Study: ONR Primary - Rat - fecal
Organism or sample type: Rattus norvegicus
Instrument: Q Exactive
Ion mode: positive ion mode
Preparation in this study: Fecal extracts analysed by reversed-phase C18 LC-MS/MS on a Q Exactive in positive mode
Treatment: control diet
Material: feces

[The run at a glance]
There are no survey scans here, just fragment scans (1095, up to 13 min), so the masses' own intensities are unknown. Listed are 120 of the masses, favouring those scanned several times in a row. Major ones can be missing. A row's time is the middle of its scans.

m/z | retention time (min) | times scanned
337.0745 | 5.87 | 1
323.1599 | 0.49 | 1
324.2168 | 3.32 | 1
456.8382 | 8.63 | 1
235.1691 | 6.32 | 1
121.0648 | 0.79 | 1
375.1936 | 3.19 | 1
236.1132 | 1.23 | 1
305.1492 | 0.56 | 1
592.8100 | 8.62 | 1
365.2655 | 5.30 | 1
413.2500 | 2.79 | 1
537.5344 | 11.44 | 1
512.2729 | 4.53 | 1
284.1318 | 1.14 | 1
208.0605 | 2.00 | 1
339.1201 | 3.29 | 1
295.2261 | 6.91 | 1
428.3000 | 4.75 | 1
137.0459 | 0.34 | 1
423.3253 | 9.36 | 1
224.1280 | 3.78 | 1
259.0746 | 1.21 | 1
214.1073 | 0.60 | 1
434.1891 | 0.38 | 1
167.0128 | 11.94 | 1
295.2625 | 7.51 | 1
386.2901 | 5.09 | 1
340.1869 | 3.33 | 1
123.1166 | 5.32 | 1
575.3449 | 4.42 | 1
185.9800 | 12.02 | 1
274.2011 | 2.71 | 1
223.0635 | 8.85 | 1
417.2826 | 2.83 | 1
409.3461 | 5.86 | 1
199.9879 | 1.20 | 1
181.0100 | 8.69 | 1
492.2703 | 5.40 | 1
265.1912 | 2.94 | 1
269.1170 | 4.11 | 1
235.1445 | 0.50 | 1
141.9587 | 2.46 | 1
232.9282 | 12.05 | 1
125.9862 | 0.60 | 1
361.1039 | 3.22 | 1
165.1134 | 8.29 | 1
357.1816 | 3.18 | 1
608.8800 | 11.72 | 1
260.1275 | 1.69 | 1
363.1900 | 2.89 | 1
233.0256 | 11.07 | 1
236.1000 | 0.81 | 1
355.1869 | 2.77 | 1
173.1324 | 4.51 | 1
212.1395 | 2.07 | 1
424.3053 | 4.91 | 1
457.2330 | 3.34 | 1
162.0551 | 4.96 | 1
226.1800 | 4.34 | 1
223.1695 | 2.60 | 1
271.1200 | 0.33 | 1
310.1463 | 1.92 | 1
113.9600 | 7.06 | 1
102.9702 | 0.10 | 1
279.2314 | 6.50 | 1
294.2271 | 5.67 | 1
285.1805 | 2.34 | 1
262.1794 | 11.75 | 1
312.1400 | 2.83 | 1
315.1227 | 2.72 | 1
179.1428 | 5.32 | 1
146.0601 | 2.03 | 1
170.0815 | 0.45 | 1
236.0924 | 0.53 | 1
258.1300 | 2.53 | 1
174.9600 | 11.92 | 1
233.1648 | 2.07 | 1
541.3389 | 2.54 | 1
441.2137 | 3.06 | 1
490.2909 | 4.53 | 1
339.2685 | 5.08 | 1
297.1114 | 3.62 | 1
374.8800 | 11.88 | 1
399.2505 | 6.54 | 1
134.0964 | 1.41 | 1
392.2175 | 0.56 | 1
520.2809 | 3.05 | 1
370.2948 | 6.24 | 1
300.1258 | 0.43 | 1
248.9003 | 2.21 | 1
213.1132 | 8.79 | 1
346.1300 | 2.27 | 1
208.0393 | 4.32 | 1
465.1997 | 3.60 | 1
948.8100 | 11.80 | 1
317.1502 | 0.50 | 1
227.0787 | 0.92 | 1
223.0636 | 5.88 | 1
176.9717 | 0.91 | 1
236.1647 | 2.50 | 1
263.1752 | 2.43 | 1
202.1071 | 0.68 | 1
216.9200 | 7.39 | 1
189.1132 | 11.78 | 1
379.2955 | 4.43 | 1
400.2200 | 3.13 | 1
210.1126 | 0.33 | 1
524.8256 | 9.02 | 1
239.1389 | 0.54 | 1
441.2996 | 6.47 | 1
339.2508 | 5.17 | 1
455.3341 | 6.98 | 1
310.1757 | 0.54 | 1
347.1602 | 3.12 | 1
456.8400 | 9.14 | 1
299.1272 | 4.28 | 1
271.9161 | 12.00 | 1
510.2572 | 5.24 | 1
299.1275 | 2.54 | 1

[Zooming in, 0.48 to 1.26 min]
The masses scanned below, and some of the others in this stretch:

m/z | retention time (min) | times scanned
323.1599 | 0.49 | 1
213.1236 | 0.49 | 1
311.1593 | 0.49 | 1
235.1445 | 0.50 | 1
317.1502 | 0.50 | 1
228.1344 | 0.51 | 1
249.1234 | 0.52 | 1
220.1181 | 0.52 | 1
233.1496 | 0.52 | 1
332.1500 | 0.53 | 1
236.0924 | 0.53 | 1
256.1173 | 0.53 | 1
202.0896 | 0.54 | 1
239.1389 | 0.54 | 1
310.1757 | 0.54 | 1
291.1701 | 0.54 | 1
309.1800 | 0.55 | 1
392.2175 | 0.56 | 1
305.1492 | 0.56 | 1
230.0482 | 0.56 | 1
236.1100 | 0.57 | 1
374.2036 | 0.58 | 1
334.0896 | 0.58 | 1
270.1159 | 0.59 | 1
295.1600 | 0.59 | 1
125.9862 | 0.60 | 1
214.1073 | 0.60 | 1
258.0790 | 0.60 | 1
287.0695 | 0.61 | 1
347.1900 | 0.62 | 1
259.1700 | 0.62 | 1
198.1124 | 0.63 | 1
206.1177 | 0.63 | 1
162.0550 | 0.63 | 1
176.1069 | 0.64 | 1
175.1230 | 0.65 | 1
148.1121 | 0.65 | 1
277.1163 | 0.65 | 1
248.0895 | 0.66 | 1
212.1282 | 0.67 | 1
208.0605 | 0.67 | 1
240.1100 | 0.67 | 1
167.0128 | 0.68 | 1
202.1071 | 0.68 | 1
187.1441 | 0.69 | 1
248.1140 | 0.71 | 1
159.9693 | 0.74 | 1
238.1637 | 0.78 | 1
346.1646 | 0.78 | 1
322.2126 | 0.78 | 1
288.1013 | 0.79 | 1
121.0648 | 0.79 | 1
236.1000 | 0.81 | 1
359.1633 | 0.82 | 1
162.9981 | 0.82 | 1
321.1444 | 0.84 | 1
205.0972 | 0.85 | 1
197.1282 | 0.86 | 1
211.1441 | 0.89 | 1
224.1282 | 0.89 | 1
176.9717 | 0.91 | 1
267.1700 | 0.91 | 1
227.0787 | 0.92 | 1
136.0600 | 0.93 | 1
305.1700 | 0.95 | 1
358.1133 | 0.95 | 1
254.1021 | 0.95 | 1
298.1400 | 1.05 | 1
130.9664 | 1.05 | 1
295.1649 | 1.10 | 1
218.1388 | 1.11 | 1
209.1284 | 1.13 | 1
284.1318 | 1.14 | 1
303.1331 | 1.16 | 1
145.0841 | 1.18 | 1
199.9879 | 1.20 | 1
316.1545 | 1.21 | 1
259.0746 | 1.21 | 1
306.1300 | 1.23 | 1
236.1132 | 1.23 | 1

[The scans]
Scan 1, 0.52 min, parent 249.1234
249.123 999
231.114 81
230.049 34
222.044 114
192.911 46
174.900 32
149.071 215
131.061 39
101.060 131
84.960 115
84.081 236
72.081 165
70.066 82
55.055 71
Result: C13H17N2O3+; most likely C13H16N2O3 as [M+H]+. No structure assigned.
Peaks: 249.123: C13H17N2O3+ precursor; 231.114: C13H15N2O2+ (H2O lost); 149.071: C8H9N2O+; 131.061: C8H7N2+; 101.060: C5H9O2+; 84.081: C5H10N+; 72.081: C4H10N+; 70.066: C4H8N+; 55.055: C4H7+

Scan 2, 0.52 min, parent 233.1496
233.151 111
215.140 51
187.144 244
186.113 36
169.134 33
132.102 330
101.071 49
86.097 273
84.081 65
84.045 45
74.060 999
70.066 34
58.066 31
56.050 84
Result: Ion formula C10H21N2O4+; adduct and structure open. Class: Carboxylic acids and derivatives.
Peaks: 233.151: C10H21N2O4+ precursor; 215.140: C10H19N2O3+ (H2O lost); 187.144: C9H19N2O2+ (CH2O2 lost); 132.102: C6H14NO2+; 101.071: C4H9N2O+; 86.097: C5H12N+; 84.081: C5H10N+; 84.045: C4H6NO+; 74.060: C3H8NO+; 56.050: C3H6N+

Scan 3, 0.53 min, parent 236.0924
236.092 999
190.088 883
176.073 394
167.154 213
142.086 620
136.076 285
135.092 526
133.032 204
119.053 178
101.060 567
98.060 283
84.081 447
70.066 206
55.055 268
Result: C12H14NO4+; most likely C12H13NO4 as [M+H]+. No structure assigned.

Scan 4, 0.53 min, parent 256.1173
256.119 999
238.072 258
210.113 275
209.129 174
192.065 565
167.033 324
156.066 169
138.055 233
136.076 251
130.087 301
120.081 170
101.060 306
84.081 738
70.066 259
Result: Best ion formula, uncertain: C12H18NO5+. Another ion of the same compound would help confirm this.
Peaks: 256.119: C12H18NO5+ precursor; 210.113: C11H16NO3+ (CH2O2 lost); 192.065: C10H10NO3+; 167.033: C8H7O4+ (C4H11NO lost); 156.066: C7H10NO3+; 138.055: C7H8NO2+; 136.076: C8H10NO+; 130.087: C6H12NO2+; 120.081: C8H10N+; 101.060: C5H9O2+; 84.081: C5H10N+; 70.066: C4H8N+

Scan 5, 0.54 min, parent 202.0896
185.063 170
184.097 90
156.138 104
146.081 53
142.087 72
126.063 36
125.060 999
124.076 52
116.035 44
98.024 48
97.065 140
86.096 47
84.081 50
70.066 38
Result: Ion formula C9H16NO2S+; adduct and structure open.
Peaks: 185.063: C9H13O2S+ (NH3 lost); 142.087: C7H12NO2+ (C2H4S lost); 125.060: C7H9O2+ (C2H7NS lost); 124.076: C7H10NO+ (C2H6OS lost); 98.024: C4H4NO2+; 97.065: C6H9O+; 86.096: C5H12N+; 84.081: C5H10N+

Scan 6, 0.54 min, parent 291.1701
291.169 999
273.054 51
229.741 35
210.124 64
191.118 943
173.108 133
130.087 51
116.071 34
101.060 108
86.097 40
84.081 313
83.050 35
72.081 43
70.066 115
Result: Best ion formula, uncertain: C16H23N2O3+.
Peaks: 291.169: C16H23N2O3+ precursor; 191.118: C11H15N2O+; 173.108: C11H13N2+; 130.087: C6H12NO2+; 101.060: C5H9O2+; 86.097: C5H12N+; 84.081: C5H10N+; 72.081: C4H10N+; 70.066: C4H8N+

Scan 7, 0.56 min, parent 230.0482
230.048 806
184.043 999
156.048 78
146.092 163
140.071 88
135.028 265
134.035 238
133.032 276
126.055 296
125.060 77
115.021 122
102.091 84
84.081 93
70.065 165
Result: Best ion formula, uncertain: C9H12NO4S+.
Peaks: 230.048: C9H12NO4S+ precursor; 184.043: C8H10NO2S+ (CH2O2 lost); 156.048: C7H10NOS+ (C2H2O3 lost); 140.071: C7H10NO2+ (C2H2O2S lost); 134.035: C8H6O2+•; 133.032: C5H9O2S+ (C4H3NO2 lost); 126.055: C6H8NO2+; 125.060: C7H9O2+; 115.021: C5H7OS+; 84.081: C5H10N+; 70.065: C4H8N+

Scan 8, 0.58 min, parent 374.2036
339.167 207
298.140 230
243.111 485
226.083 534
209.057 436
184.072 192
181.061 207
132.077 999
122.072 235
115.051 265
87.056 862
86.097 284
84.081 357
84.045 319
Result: Tentatively Asn-Gln-Ile, CCC(C)C(NC(=O)C(CCC(N)=O)NC(=O)C(N)CC(N)=O)C(=O)O or a related isomer (C15H27N5O6, [M+H]+). Class: Polypeptides.
Possible structures for C15H27N5O6 [M+H]+ (probability): Asn-Gln-Ile, CCC(C)C(NC(=O)C(CCC(N)=O)NC(=O)C(N)CC(N)=O)C(=O)O 0.20; Asn-Gln-Leu, CC(C)CC(NC(=O)C(CCC(N)=O)NC(=O)C(N)CC(N)=O)C(=O)O 0.11; something else 0.69
Peaks: 339.167: C15H23N4O5+ (H2O + NH3 lost); 298.140: C13H20N3O5+ (C2H8N2O lost); 226.083: C9H12N3O4+; 184.072: C7H10N3O3+; 181.061: C8H9N2O3+; 132.077: C4H10N3O2+; 122.072: C6H8N3+; 115.051: C4H7N2O2+; 87.056: C3H7N2O+; 86.097: C5H12N+; 84.081: C5H10N+; 84.045: C4H6NO+

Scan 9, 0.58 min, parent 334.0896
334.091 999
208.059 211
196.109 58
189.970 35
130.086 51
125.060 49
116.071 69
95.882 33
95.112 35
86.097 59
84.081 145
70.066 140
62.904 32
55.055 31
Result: Candidate ion formulas, none certain: C14H17NNaO7+ 0.46; C9H21NO10P+ 0.15; C11H21KNO8+ 0.09. Fragments with one fitting formula: 116.071 C5H10NO2+, 86.097 C5H12N+, 84.081 C5H10N+, 70.066 C4H8N+, 55.055 C4H7+. Commonly read as 86.097 (leucine or isoleucine immonium), 84.081 (lysine or pipecolate immonium), 70.066 (proline immonium), though other structures fit.

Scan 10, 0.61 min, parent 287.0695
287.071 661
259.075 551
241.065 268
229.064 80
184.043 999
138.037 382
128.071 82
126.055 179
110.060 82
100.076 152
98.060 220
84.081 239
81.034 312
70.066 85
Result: Ion formula C11H15N2O5S+; adduct and structure open.
Peaks: 287.071: C11H15N2O5S+ precursor; 259.075: C10H15N2O4S+ (CO lost); 241.065: C10H13N2O3S+ (CH2O2 lost); 229.064: C9H13N2O3S+ (C2H2O2 lost); 184.043: C8H10NO2S+; 138.037: C7H8NS+; 128.071: C6H10NO2+; 126.055: C6H8NO2+; 110.060: C6H8NO+; 100.076: C5H10NO+; 98.060: C5H8NO+; 84.081: C5H10N+; 81.034: C5H5O+; 70.066: C4H8N+

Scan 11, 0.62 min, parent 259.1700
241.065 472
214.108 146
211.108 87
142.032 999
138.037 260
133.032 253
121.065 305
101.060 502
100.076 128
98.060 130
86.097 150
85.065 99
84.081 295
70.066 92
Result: Fragments with one fitting formula: 121.065 C8H9O+, 101.060 C5H9O2+, 86.097 C5H12N+, 84.081 C5H10N+, 70.066 C4H8N+. Commonly read as 84.081 (lysine or pipecolate immonium), though other structures fit.

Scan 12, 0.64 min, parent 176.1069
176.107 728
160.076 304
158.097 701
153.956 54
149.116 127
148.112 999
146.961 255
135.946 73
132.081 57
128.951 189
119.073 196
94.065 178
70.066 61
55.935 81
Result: Ion formula C11H14NO+; adduct and structure open.
Peaks: 176.107: C11H14NO+ precursor; 160.076: C10H10NO+ (CH4 lost); 158.097: C11H12N+ (H2O lost); 148.112: C10H14N+ (CO lost); 132.081: C9H10N+ (C2H4O lost); 119.073: C8H9N+•; 94.065: C6H8N+ (C5H6O lost); 70.066: C4H8N+

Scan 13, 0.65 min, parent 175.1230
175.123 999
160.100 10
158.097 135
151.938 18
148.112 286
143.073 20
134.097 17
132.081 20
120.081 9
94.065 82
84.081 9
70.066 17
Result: Ion formula C11H15N2+; adduct and structure open.
Peaks: 175.123: C11H15N2+ precursor; 158.097: C11H12N+ (NH3 lost); 148.112: C10H14N+ (HCN lost); 134.097: C9H12N+ (C2H3N lost); 132.081: C9H10N+ (C2H5N lost); 94.065: C6H8N+ (C5H7N lost); 70.066: C4H8N+

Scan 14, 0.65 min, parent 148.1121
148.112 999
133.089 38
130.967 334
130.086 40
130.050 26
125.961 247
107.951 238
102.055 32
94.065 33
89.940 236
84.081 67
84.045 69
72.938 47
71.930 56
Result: Best ion formula, uncertain: C10H14N+. May be an in-source fragment. Much of the strong signal is not assigned to this ion.

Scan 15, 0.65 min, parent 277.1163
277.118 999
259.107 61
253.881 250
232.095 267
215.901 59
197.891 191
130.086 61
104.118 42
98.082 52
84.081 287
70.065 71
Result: Best ion formula, uncertain: C12H18N2NaO4+.
Possible structures for C12H18N2O4 [M+Na]+ (probability): pyrraline, NC(CCCCn1c(C=O)ccc1CO)C(=O)O 0.20; Furosine, NC(CCCCNCC(=O)c1ccco1)C(=O)O 0.12; Pyridosine, Cc1cc(=O)c(O)cn1CCCCC(N)C(=O)O 0.11; something else 0.57
Peaks: 277.118: C12H18N2NaO4+ precursor; 259.107: C12H16N2NaO3+ (H2O lost); 232.095: C11H15NNaO3+ (CH3NO lost); 130.086: C6H12NO2+; 84.081: C5H10N+; 70.065: C4H8N+

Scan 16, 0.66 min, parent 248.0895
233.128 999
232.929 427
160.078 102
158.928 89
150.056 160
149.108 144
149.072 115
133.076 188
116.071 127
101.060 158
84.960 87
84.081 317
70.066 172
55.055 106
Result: Best ion formula, uncertain: C11H15NNaO4+. Another ion of the same compound would help confirm this. Much of the strong signal is not assigned to this ion.

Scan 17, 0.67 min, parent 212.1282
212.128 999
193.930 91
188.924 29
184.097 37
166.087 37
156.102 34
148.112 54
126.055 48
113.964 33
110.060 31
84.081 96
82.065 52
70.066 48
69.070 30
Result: Best ion formula, uncertain: C11H18NO3+.
Peaks: 212.128: C11H18NO3+ precursor; 184.097: C9H14NO3+ (C2H4 lost); 166.087: C9H12NO2+ (C2H6O lost); 156.102: C8H14NO2+ (C3H4O lost); 148.112: C10H14N+ (CH2O2 + H2O lost); 126.055: C6H8NO2+ (C5H10O lost); 110.060: C6H8NO+; 84.081: C5H10N+; 82.065: C5H8N+; 70.066: C4H8N+; 69.070: C5H9+

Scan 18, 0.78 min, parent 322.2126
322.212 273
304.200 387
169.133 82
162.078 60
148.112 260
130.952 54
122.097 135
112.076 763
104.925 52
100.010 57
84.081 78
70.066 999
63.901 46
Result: C17H28N3O3+; most likely C17H27N3O3 as [M+H]+. No structure assigned.
Peaks: 322.212: C17H28N3O3+ precursor; 169.133: C9H17N2O+; 148.112: C10H14N+; 122.097: C8H12N+; 112.076: C6H10NO+; 84.081: C5H10N+; 70.066: C4H8N+

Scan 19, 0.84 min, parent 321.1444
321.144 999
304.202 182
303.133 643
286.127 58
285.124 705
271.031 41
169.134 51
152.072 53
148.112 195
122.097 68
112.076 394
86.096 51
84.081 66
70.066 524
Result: C16H21N2O5+; most likely C16H20N2O5 as [M+H]+. No structure assigned.
Possible structures for C16H20N2O5 [M+H]+ (probability): Cc1ncc(CO)c(Cc2nc(C)c(O)c(CO)c2CO)c1O 0.34; 5-(3-carboxypropanoylamino)-2-piperidin-1-ylbenzoic acid, O=C(O)CCC(=O)Nc1ccc(N2CCCCC2)c(C(=O)O)c1 0.12; something else 0.54
Peaks: 321.144: C16H21N2O5+ precursor; 303.133: C16H19N2O4+ (H2O lost); 285.124: C16H17N2O3+ (2 H2O lost); 169.134: C9H17N2O+; 152.072: C8H10NO2+; 148.112: C10H14N+; 122.097: C8H12N+; 112.076: C6H10NO+; 86.096: C5H12N+; 84.081: C5H10N+; 70.066: C4H8N+

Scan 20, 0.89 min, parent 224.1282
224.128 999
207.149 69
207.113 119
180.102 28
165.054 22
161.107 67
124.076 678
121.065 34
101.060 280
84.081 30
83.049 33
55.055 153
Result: Ion formula C12H18NO3+; adduct and structure open.
Peaks: 224.128: C12H18NO3+ precursor; 180.102: C10H14NO2+ (C2H4O lost); 124.076: C7H10NO+; 121.065: C8H9O+; 101.060: C5H9O2+; 84.081: C5H10N+; 83.049: C5H7O+; 55.055: C4H7+

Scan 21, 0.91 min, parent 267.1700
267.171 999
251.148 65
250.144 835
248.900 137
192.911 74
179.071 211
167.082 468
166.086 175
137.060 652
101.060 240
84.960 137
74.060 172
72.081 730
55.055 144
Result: Ion formula C14H23N2O3+; adduct and structure open. Class: Phenols.
Peaks: 267.171: C14H23N2O3+ precursor; 250.144: C14H20NO3+ (NH3 lost); 179.071: C10H11O3+ (C4H12N2 lost); 167.082: C8H11N2O2+; 166.086: C9H12NO2+; 137.060: C8H9O2+; 101.060: C5H9O2+; 74.060: C3H8NO+; 72.081: C4H10N+; 55.055: C4H7+

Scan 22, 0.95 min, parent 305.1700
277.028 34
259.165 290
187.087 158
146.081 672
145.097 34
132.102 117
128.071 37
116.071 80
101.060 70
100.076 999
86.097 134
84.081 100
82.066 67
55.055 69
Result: C13H25N2O6+; most likely C13H24N2O6 as [M+H]+. No structure assigned. Class: Carboxylic acids and derivatives.
Possible structures for C13H24N2O6 [M+H]+ (probability): CCC(C)C(NC(=O)C(NC(C)C(=O)O)C(C)O)C(=O)O (in silico) 0.05; CCC(C)C(NC(=O)C(C)NC(C(=O)O)C(C)O)C(=O)O (in silico) 0.05; something else 0.90
Peaks: 259.165: C12H23N2O4+ (CH2O2 lost); 187.087: C11H11N2O+; 146.081: C6H12NO3+; 132.102: C6H14NO2+; 116.071: C5H10NO2+; 101.060: C5H9O2+; 100.076: C5H10NO+; 86.097: C5H12N+; 84.081: C5H10N+; 82.066: C5H8N+; 55.055: C4H7+

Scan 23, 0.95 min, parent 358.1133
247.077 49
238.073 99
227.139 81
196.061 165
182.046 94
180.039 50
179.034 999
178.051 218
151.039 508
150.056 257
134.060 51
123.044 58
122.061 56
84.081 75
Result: Ion formula C15H20NO9+; adduct and structure open.
Peaks: 196.061: C9H10NO4+; 179.034: C9H7O4+; 178.051: C9H8NO3+; 151.039: C8H7O3+; 150.056: C8H8NO2+; 134.060: C8H8NO+; 123.044: C7H7O2+; 122.061: C7H8NO+; 84.081: C5H10N+

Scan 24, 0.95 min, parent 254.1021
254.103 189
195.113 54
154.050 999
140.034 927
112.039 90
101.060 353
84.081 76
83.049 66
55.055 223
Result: Ion formula C12H16NO5+; adduct and structure open.
Peaks: 254.103: C12H16NO5+ precursor; 154.050: C7H8NO3+; 140.034: C6H6NO3+; 112.039: C5H6NO2+; 101.060: C5H9O2+; 84.081: C5H10N+; 83.049: C5H7O+; 55.055: C4H7+

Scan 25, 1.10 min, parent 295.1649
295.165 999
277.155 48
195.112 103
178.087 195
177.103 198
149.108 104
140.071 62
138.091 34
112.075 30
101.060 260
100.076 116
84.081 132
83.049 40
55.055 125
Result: Ion formula C15H23N2O4+; adduct and structure open.
Peaks: 295.165: C15H23N2O4+ precursor; 277.155: C15H21N2O3+ (H2O lost); 178.087: C10H12NO2+; 177.103: C10H13N2O+; 149.108: C9H13N2+; 140.071: C7H10NO2+; 138.091: C8H12NO+; 112.075: C6H10NO+; 101.060: C5H9O2+; 100.076: C5H10NO+; 84.081: C5H10N+; 83.049: C5H7O+; 55.055: C4H7+

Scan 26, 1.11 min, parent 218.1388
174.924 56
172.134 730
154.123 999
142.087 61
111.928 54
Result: Ion formula C10H20NO4+; adduct and structure open. Class: Carboxylic acids and derivatives.
Peaks: 172.134: C9H18NO2+ (CH2O2 lost); 154.123: C9H16NO+ (CH2O2 + H2O lost); 142.087: C7H12NO2+ (C3H8O2 lost)

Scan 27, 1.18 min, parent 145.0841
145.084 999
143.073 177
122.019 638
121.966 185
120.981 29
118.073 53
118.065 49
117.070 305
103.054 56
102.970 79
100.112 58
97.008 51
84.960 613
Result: No confident match or formula.

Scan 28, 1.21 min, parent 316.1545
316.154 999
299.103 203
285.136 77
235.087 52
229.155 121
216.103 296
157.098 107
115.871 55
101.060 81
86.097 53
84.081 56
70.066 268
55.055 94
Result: Ion formula C18H22NO4+; adduct and structure open.
Peaks: 316.154: C18H22NO4+ precursor; 285.136: C17H19NO3+•; 216.103: C13H14NO2+; 101.060: C5H9O2+; 86.097: C5H12N+; 84.081: C5H10N+; 70.066: C4H8N+; 55.055: C4H7+

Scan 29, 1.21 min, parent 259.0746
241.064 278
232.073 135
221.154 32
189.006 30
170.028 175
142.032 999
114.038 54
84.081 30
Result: C10H15N2O4S+; most likely C10H14N2O4S as [M+H]+. No structure assigned.
Peaks: 241.064: C10H13N2O3S+ (H2O lost); 170.028: C7H8NO2S+ (C3H7NO2 lost); 142.032: C6H8NOS+; 114.038: C5H8NS+

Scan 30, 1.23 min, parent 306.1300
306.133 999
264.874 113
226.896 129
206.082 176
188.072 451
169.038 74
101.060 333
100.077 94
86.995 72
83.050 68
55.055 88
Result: Fragments with one fitting formula: 101.060 C5H9O2+, 100.077 C5H10NO+, 83.050 C5H7O+, 55.055 C4H7+.

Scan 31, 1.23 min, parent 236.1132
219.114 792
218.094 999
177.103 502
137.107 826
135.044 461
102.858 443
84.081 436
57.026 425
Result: Best ion formula, uncertain: C9H18NO6+. This scan alone may not settle the call.

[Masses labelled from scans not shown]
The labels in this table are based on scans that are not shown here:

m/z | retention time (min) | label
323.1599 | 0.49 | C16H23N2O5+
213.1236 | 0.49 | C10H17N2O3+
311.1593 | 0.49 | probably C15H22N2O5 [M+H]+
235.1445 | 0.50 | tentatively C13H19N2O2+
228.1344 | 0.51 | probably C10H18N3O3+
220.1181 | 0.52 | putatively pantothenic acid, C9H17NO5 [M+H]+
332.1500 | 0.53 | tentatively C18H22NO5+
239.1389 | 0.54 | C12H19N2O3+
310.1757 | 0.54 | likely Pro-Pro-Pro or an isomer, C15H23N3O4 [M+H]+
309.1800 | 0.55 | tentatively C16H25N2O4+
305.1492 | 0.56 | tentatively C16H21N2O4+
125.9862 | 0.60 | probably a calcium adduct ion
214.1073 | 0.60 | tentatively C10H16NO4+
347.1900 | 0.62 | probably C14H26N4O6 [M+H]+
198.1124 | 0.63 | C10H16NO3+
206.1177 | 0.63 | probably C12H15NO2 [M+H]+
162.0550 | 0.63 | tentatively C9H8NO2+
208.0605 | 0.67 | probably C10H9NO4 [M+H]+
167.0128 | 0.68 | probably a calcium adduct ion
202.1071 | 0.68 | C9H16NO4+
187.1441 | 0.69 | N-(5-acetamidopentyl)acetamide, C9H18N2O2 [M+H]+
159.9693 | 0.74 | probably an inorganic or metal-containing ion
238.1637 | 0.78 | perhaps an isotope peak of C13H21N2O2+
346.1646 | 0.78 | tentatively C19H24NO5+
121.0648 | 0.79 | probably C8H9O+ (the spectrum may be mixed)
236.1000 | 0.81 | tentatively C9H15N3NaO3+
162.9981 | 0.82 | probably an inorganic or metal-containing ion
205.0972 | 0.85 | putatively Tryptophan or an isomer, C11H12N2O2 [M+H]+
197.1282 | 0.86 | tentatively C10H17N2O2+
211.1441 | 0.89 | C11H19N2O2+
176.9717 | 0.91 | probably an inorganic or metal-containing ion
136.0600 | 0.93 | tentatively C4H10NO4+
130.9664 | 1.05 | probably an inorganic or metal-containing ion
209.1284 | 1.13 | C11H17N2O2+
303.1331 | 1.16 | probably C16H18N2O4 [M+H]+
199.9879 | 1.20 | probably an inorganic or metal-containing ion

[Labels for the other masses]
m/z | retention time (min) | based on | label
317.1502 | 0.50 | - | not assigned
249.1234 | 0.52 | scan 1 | probably C13H16N2O3 [M+H]+
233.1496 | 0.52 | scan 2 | C10H21N2O4+
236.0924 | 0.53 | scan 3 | probably C12H13NO4 [M+H]+
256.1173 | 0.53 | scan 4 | tentatively C12H18NO5+
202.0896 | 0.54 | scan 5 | C9H16NO2S+
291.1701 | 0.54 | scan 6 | tentatively C16H23N2O3+
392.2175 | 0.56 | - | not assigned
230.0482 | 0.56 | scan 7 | tentatively C9H12NO4S+
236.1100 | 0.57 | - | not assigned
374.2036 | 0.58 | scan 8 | tentatively Asn-Gln-Ile or an isomer, C15H27N5O6 [M+H]+
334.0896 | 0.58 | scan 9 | not assigned
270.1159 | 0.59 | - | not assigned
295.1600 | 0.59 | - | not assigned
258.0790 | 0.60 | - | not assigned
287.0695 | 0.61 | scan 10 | C11H15N2O5S+
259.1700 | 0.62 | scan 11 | not assigned
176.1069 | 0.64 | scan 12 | C11H14NO+
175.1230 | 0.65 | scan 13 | C11H15N2+
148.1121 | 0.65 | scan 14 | tentatively C10H14N+ (the spectrum may be mixed)
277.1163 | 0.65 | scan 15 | tentatively C12H18N2NaO4+
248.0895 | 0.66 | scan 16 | tentatively C11H15NNaO4+ (the spectrum may be mixed)
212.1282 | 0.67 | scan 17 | tentatively C11H18NO3+
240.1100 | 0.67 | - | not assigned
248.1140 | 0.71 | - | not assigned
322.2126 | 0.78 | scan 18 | probably C17H27N3O3 [M+H]+
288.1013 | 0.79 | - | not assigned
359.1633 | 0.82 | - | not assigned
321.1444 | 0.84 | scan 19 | probably C16H20N2O5 [M+H]+
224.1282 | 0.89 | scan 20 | C12H18NO3+
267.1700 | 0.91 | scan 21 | C14H23N2O3+
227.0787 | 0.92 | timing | probably [M+Na]+ of the molecule that gives 205.0972 (putatively Tryptophan or an isomer)
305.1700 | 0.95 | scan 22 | probably C13H24N2O6 [M+H]+
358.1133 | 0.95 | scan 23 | C15H20NO9+
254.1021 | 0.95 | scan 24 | C12H16NO5+
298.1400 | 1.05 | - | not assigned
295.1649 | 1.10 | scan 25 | C15H23N2O4+
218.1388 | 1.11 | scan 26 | C10H20NO4+
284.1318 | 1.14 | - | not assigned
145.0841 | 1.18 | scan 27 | not assigned
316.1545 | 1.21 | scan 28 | C18H22NO4+
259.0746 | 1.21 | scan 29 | probably C10H14N2O4S [M+H]+
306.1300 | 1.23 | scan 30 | not assigned
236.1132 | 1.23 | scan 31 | tentatively C9H18NO6+

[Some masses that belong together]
- At 0.85 min, 2 masses probably come from one molecule, putatively Tryptophan or an isomer (C11H12N2O2): 205.0972 [M+H]+ and 227.0787 [M+Na]+.